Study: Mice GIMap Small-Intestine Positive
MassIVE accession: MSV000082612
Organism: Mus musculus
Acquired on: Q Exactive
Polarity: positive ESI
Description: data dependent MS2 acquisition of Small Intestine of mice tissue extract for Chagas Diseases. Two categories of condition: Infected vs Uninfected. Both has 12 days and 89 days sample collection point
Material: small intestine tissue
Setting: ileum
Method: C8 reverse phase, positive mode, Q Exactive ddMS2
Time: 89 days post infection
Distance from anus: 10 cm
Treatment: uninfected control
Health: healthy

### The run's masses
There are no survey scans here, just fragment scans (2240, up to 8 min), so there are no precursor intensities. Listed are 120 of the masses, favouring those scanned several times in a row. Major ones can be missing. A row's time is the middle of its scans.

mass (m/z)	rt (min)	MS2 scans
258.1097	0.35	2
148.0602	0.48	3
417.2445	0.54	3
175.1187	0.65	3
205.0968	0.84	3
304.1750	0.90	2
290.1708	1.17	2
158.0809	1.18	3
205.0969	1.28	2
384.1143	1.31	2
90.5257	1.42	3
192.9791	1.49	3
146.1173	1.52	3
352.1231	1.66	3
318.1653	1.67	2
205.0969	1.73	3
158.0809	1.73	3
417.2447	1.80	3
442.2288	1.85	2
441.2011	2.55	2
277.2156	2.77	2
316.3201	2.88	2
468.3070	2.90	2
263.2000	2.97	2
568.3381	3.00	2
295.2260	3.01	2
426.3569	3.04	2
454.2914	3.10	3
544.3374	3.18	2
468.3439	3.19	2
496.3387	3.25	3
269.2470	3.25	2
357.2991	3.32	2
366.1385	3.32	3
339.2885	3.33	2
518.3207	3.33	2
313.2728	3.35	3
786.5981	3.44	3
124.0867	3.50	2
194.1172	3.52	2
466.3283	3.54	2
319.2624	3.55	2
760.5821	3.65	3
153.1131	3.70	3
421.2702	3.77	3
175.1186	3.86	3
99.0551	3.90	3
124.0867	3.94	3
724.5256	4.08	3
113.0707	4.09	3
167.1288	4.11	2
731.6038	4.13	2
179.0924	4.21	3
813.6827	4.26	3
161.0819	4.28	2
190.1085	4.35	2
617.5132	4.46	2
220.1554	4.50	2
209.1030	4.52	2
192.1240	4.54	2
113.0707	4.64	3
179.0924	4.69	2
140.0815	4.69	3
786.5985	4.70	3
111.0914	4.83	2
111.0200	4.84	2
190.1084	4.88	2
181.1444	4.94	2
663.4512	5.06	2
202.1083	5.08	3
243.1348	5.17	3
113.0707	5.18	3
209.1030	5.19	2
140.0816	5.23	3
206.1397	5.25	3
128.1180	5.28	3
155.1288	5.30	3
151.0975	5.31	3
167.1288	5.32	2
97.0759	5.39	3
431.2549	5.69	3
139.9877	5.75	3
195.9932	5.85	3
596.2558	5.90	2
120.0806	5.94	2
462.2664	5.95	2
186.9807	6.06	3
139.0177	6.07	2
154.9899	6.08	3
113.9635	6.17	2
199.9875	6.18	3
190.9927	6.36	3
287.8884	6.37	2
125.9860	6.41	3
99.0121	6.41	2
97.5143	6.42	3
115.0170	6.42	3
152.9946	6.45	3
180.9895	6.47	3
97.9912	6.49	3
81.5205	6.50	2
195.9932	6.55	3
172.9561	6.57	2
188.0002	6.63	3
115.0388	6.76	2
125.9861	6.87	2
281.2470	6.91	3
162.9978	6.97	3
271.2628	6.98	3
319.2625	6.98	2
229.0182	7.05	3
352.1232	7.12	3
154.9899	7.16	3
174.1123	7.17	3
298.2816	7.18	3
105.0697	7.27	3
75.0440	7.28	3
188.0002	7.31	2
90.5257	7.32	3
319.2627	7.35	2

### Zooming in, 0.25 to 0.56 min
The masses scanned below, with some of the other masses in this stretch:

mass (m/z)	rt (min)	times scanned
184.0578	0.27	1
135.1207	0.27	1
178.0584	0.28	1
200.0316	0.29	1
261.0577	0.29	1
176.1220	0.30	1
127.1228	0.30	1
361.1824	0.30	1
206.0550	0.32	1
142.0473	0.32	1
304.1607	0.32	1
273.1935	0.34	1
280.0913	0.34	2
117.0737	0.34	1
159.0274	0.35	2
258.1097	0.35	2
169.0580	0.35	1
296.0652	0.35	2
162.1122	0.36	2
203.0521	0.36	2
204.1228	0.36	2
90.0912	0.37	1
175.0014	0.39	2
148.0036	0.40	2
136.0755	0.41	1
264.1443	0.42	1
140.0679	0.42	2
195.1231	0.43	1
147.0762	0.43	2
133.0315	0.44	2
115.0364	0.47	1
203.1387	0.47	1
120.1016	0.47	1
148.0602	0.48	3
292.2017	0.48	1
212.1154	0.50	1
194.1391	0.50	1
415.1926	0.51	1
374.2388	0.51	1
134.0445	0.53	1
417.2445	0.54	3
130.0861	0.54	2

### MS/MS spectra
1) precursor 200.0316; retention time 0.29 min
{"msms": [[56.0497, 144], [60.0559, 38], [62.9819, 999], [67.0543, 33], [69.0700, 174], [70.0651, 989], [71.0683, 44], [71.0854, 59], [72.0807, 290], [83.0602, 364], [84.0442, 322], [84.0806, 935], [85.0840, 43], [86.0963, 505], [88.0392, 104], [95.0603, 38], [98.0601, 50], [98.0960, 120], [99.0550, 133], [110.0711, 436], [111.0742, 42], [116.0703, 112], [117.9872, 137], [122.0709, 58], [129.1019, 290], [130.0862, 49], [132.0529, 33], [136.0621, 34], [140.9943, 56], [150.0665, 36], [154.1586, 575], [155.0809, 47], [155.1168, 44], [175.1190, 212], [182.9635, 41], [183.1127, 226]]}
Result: Low-mass fragments fit 116.0703 C5H10NO2+, 88.0392 C3H6NO2+, 83.0602 C4H7N2+, 56.0497 C3H6N+.

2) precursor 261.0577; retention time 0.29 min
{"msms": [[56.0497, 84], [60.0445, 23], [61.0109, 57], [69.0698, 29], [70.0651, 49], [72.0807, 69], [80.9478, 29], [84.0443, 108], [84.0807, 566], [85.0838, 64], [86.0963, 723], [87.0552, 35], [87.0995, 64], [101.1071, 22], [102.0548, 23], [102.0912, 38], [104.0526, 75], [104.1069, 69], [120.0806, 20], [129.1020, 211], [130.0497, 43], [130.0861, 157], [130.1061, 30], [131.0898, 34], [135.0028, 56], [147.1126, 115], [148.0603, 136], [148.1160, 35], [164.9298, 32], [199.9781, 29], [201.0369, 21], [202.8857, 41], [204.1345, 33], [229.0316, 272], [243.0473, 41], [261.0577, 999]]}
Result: Neutral losses: CH4O to 229.0316. Low-mass fragments fit 130.0497 C5H8NO3+, 84.0443 C4H6NO+, 70.0651 C4H8N+, 56.0497 C3H6N+.

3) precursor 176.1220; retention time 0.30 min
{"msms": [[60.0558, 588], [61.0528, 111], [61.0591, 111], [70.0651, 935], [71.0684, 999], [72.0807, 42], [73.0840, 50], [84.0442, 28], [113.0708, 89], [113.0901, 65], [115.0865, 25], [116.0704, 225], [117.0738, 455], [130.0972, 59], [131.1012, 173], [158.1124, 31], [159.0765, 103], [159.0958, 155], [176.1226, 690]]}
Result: The ion is C6H15N4O2+. What was isolated is the M+1 isotope of that ion.

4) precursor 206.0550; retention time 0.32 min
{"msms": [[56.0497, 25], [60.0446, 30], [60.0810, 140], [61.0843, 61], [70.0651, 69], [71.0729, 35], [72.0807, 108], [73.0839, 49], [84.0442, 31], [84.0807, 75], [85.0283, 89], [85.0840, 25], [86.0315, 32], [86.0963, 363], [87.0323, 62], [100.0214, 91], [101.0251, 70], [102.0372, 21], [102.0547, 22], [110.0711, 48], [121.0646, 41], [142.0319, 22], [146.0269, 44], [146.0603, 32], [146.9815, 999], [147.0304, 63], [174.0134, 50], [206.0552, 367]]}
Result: [M+Na]+ of C5H14NO4P, probably Phosphocholine, C[N+](C)(C)CCOP(=O)([O-])O.
Peak formulas, by exact mass: 60.0810 = C3H10N+ protonated trimethylamine; 70.0651 = C4H8N+; 72.0807 = C4H10N+ (loss of CH4NaO4P); 84.0807 = C5H10N+; 86.0963 = C5H12N+ (loss of H2NaO4P); 146.9815 = C2H5NaO4P+ (loss of C3H9N); 206.0552 = precursor
Chance of each structure for C5H14NO4P [M+Na]+: Phosphocholine, C[N+](C)(C)CCOP(=O)([O-])O, p=71%; none of these, p=29%

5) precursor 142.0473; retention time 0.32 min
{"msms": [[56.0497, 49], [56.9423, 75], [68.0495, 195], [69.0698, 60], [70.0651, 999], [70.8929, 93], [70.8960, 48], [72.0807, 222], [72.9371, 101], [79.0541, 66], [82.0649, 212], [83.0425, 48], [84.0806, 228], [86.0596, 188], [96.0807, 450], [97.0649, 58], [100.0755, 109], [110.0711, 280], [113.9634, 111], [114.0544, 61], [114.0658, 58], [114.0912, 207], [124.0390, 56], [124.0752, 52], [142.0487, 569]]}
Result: Tentative composition C4H9NNaO3+.

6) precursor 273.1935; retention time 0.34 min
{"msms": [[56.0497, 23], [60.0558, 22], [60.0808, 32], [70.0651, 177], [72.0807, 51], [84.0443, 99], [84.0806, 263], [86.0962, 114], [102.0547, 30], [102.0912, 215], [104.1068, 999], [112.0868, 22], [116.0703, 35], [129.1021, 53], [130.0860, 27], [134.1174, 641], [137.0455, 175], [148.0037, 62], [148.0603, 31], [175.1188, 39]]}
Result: Low-mass fragments fit 134.1174 C6H16NO2+, 129.1021 C6H13N2O+, 104.1068 C5H14NO+, 102.0912 C5H12NO+, 86.0962 C5H12N+, 84.0806 C5H10N+, 84.0443 C4H6NO+, 72.0807 C4H10N+, 70.0651 C4H8N+. Often a marker: 104.1068 (choline), 84.0806 (lysine or pipecolate immonium), 70.0651 (proline immonium); isomers are possible.

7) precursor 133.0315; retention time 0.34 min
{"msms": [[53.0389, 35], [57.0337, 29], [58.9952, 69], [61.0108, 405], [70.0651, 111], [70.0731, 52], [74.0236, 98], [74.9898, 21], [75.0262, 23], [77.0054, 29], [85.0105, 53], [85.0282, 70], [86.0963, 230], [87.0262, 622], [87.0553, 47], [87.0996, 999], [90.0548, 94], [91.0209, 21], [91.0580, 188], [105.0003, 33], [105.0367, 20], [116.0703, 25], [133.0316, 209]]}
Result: Neutral losses: CH2O2 to 87.0262. Low-mass fragments fit 85.0282 C4H5O2+.

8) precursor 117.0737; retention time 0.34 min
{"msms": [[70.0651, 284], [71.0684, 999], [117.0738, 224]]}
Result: The ion is C5H10NO2+. What was isolated is the M+1 isotope of that ion.

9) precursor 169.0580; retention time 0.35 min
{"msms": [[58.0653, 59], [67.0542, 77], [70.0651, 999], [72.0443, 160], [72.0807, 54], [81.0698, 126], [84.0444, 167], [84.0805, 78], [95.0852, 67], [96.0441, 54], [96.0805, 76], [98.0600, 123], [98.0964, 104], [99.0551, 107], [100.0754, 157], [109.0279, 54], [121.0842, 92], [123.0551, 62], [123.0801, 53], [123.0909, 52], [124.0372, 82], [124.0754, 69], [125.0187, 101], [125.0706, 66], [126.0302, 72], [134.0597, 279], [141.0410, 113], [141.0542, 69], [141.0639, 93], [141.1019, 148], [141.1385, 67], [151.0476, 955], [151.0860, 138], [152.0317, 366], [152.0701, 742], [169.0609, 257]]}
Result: [M+Na]+ of C5H10N2O3; best candidate, uncertain: Glutamine, NC(=O)CCC(N)C(=O)O.
Peak formulas, by exact mass: 58.0653 = C3H8N+ (loss of C2H2NNaO3); 67.0542 = C5H7+ (loss of H3N2NaO3); 70.0651 = C4H8N+ (loss of CH2NNaO3); 72.0443 = C3H6NO+ (loss of C2H4NNaO2); 72.0807 = C4H10N+ (loss of CNNaO3); 84.0444 = C4H6NO+ (loss of CH4NNaO2); 96.0441 = C5H6NO+; 98.0600 = C5H8NO+ (loss of H2NNaO2); 99.0551 = C4H7N2O+ (loss of CH3NaO2); 100.0754 = C5H10NO+ (loss of NNaO2); 124.0372 = C4H7NNaO2+ (loss of CH3NO); 141.0639 = C4H10N2NaO2+ (loss of CO); 151.0476 = C5H8N2NaO2+ (loss of H2O); 152.0317 = C5H7NNaO3+ (loss of NH3)
Chance of each structure for C5H10N2O3 [M+Na]+: Glutamine, NC(=O)CCC(N)C(=O)O, p=52%; Isoglutamine, NC(=O)C(N)CCC(=O)O, p=5%; none of these, p=43%

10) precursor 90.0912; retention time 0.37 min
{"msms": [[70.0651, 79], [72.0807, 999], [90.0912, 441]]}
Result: Tentatively Dimethylethanolamine, CN(C)CCO or a related isomer (C4H11NO, [M+H]+).
Peak formulas, by exact mass: 72.0807 = C4H10N+ (loss of H2O); 90.0912 = precursor
Chance of each structure for C4H11NO [M+H]+: Dimethylethanolamine, CN(C)CCO, p=45%; none of these, p=55%

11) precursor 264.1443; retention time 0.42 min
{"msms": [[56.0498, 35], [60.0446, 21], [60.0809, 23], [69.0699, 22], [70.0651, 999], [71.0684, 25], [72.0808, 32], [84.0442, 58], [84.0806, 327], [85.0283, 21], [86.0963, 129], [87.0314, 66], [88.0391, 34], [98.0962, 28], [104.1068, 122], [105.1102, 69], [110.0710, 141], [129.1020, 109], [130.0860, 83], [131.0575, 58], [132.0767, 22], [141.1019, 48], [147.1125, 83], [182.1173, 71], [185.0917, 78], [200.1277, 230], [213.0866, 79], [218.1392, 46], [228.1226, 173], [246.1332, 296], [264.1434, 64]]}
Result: Ion C11H22NO6+, likely [M+H]+ of C11H21NO6; structure open. A better scan would help confirm this.
Peak formulas, by exact mass: 70.0651 = C4H8N+ (loss of C7H14O6); 84.0442 = C4H6NO+ (loss of C7H16O5); 84.0806 = C5H10N+ (loss of C6H12O6); 86.0963 = C5H12N+ (loss of C6H10O6); 104.1068 = C5H14NO+ (loss of C6H8O5); 130.0860 = C6H12NO2+ (loss of C5H10O4); 182.1173 = C10H16NO2+; 200.1277 = C10H18NO3+ (loss of CH2O2 + H2O); 218.1392 = C10H20NO4+ (loss of CH2O2); 228.1226 = C11H18NO4+ (loss of 2 H2O); 246.1332 = C11H20NO5+ (loss of H2O); 264.1434 = precursor
Chance of each structure for C11H21NO6 [M+H]+: CC(C)CC(NCC(=O)C(O)C(O)CO)C(=O)O, p=14%; CC(C)CC(NCC1(O)OCC(O)C1O)C(=O)O (in silico), p=4%; none of these, p=82%

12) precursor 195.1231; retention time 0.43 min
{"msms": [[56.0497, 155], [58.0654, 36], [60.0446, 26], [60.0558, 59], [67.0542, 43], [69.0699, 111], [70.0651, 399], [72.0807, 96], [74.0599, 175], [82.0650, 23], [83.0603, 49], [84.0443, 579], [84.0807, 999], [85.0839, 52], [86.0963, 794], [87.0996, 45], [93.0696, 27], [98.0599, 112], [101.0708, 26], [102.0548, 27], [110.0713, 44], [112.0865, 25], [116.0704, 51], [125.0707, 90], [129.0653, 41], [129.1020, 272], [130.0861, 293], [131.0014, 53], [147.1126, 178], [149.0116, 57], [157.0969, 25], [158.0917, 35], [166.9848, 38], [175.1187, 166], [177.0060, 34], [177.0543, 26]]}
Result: Low-mass fragments fit 147.1126 C6H15N2O2+, 130.0861 C6H12NO2+, 129.1020 C6H13N2O+, 125.0707 C6H9N2O+, 116.0704 C5H10NO2+, 98.0599 C5H8NO+, 86.0963 C5H12N+, 84.0807 C5H10N+, 84.0443 C4H6NO+, 74.0599 C3H8NO+, 72.0807 C4H10N+, 70.0651 C4H8N+, 56.0497 C3H6N+. Often a marker: 86.0963 (leucine or isoleucine immonium), 84.0807 (lysine or pipecolate immonium), 84.0443 (glutamate or glutamine fragment); isomers are possible. Tentative formulas, best first: C9H15N4O+, score 0.15.

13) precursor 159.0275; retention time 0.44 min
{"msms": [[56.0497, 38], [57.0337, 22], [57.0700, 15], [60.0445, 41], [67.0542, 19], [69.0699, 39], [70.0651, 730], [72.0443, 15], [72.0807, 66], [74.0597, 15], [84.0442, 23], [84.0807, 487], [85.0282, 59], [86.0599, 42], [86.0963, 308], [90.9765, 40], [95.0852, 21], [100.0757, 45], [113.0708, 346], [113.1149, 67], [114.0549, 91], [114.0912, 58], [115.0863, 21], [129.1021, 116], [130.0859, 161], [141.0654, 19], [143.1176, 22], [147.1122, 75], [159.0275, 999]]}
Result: Tentative composition C5H4N4NaO+. Possibly formed in the source. Much of the strong signal is not assigned to this ion.

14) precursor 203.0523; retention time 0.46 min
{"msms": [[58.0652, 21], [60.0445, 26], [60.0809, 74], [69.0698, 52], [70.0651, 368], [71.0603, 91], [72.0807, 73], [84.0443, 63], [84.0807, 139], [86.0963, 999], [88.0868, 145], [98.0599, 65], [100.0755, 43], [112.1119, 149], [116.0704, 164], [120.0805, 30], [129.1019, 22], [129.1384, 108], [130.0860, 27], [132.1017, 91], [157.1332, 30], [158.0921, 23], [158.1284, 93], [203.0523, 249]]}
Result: Low-mass fragments fit 98.0599 C5H8NO+, 84.0443 C4H6NO+, 71.0603 C3H7N2+.

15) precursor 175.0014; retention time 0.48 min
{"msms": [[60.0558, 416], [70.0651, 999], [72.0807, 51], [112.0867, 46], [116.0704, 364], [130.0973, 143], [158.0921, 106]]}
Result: No annotation.

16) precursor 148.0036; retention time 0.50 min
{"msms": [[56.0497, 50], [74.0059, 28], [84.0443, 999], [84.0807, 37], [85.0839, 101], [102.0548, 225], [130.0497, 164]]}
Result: The ion is C2H7NNaO3S+. This ion alone may not settle the call. Much of the strong signal is not assigned to this ion.

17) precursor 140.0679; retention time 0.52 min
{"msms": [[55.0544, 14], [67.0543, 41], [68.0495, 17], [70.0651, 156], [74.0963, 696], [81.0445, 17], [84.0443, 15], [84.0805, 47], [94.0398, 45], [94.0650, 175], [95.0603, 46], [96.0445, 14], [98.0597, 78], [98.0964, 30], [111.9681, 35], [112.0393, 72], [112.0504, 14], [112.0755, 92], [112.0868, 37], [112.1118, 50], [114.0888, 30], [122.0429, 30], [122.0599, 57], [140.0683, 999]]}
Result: Tentative composition C5H11NNaO2+.

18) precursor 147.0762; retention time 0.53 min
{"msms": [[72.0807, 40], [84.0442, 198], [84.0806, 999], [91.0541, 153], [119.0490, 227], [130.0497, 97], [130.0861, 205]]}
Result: Appears at about the same time as scan 9, and together they fit one molecule, C5H10N2O3, as [M+Na]+ there and [M+H]+ here. So this ion is probably C5H11N2O3+.

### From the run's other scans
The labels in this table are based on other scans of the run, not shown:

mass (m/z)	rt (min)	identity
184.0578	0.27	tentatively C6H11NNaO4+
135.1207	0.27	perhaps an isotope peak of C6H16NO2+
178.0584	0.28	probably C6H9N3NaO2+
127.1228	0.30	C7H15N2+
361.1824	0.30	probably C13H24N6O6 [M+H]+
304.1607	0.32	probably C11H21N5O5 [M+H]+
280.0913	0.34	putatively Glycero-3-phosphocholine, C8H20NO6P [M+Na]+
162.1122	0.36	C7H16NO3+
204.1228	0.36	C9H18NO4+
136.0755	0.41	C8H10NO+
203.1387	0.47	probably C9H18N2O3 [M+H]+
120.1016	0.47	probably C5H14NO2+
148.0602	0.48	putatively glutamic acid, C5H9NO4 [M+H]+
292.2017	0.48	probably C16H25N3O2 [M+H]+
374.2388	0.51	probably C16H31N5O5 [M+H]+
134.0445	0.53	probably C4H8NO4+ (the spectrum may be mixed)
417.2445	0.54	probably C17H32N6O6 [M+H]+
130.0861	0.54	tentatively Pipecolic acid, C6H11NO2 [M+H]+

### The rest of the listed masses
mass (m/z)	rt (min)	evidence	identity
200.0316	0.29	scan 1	unknown
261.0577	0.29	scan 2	unknown
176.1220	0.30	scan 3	perhaps an isotope peak of C6H15N4O2+
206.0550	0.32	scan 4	likely Phosphocholine, C5H14NO4P [M+Na]+
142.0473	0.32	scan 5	tentatively C4H9NNaO3+
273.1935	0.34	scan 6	unknown
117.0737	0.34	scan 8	perhaps an isotope peak of C5H10NO2+
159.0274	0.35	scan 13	tentatively C5H4N4NaO+ (the spectrum may be mixed)
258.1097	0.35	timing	probably [M+H]+ of the molecule that gives 280.0913 (putatively Glycero-3-phosphocholine)
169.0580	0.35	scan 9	tentatively Glutamine, C5H10N2O3 [M+Na]+
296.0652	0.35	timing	probably [M+K]+ of the molecule that gives 280.0913 (putatively Glycero-3-phosphocholine)
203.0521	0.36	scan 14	unknown
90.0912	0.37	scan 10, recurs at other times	tentatively Dimethylethanolamine or an isomer, C4H11NO [M+H]+ (perhaps background, or a peak's tail)
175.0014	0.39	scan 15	unknown
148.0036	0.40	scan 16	probably C2H7NNaO3S+ (the spectrum may be mixed)
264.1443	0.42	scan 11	probably C11H21NO6 [M+H]+
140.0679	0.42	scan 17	tentatively C5H11NNaO2+
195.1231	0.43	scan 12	unknown
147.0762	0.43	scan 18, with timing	probably [M+H]+ of the molecule that gives 169.0580 (tentatively Glutamine)
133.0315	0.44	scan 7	unknown
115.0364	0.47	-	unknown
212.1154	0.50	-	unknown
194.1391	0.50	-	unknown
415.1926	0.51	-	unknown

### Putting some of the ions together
- At 0.34 min, 3 masses probably come from one molecule, putatively Glycero-3-phosphocholine (C8H20NO6P): 280.0913 [M+Na]+, 258.1097 [M+H]+ and 296.0652 [M+K]+.
- At 0.35 min, 2 masses probably come from one molecule, tentatively Glutamine (C5H10N2O3): 169.0580 [M+Na]+ and 147.0762 [M+H]+.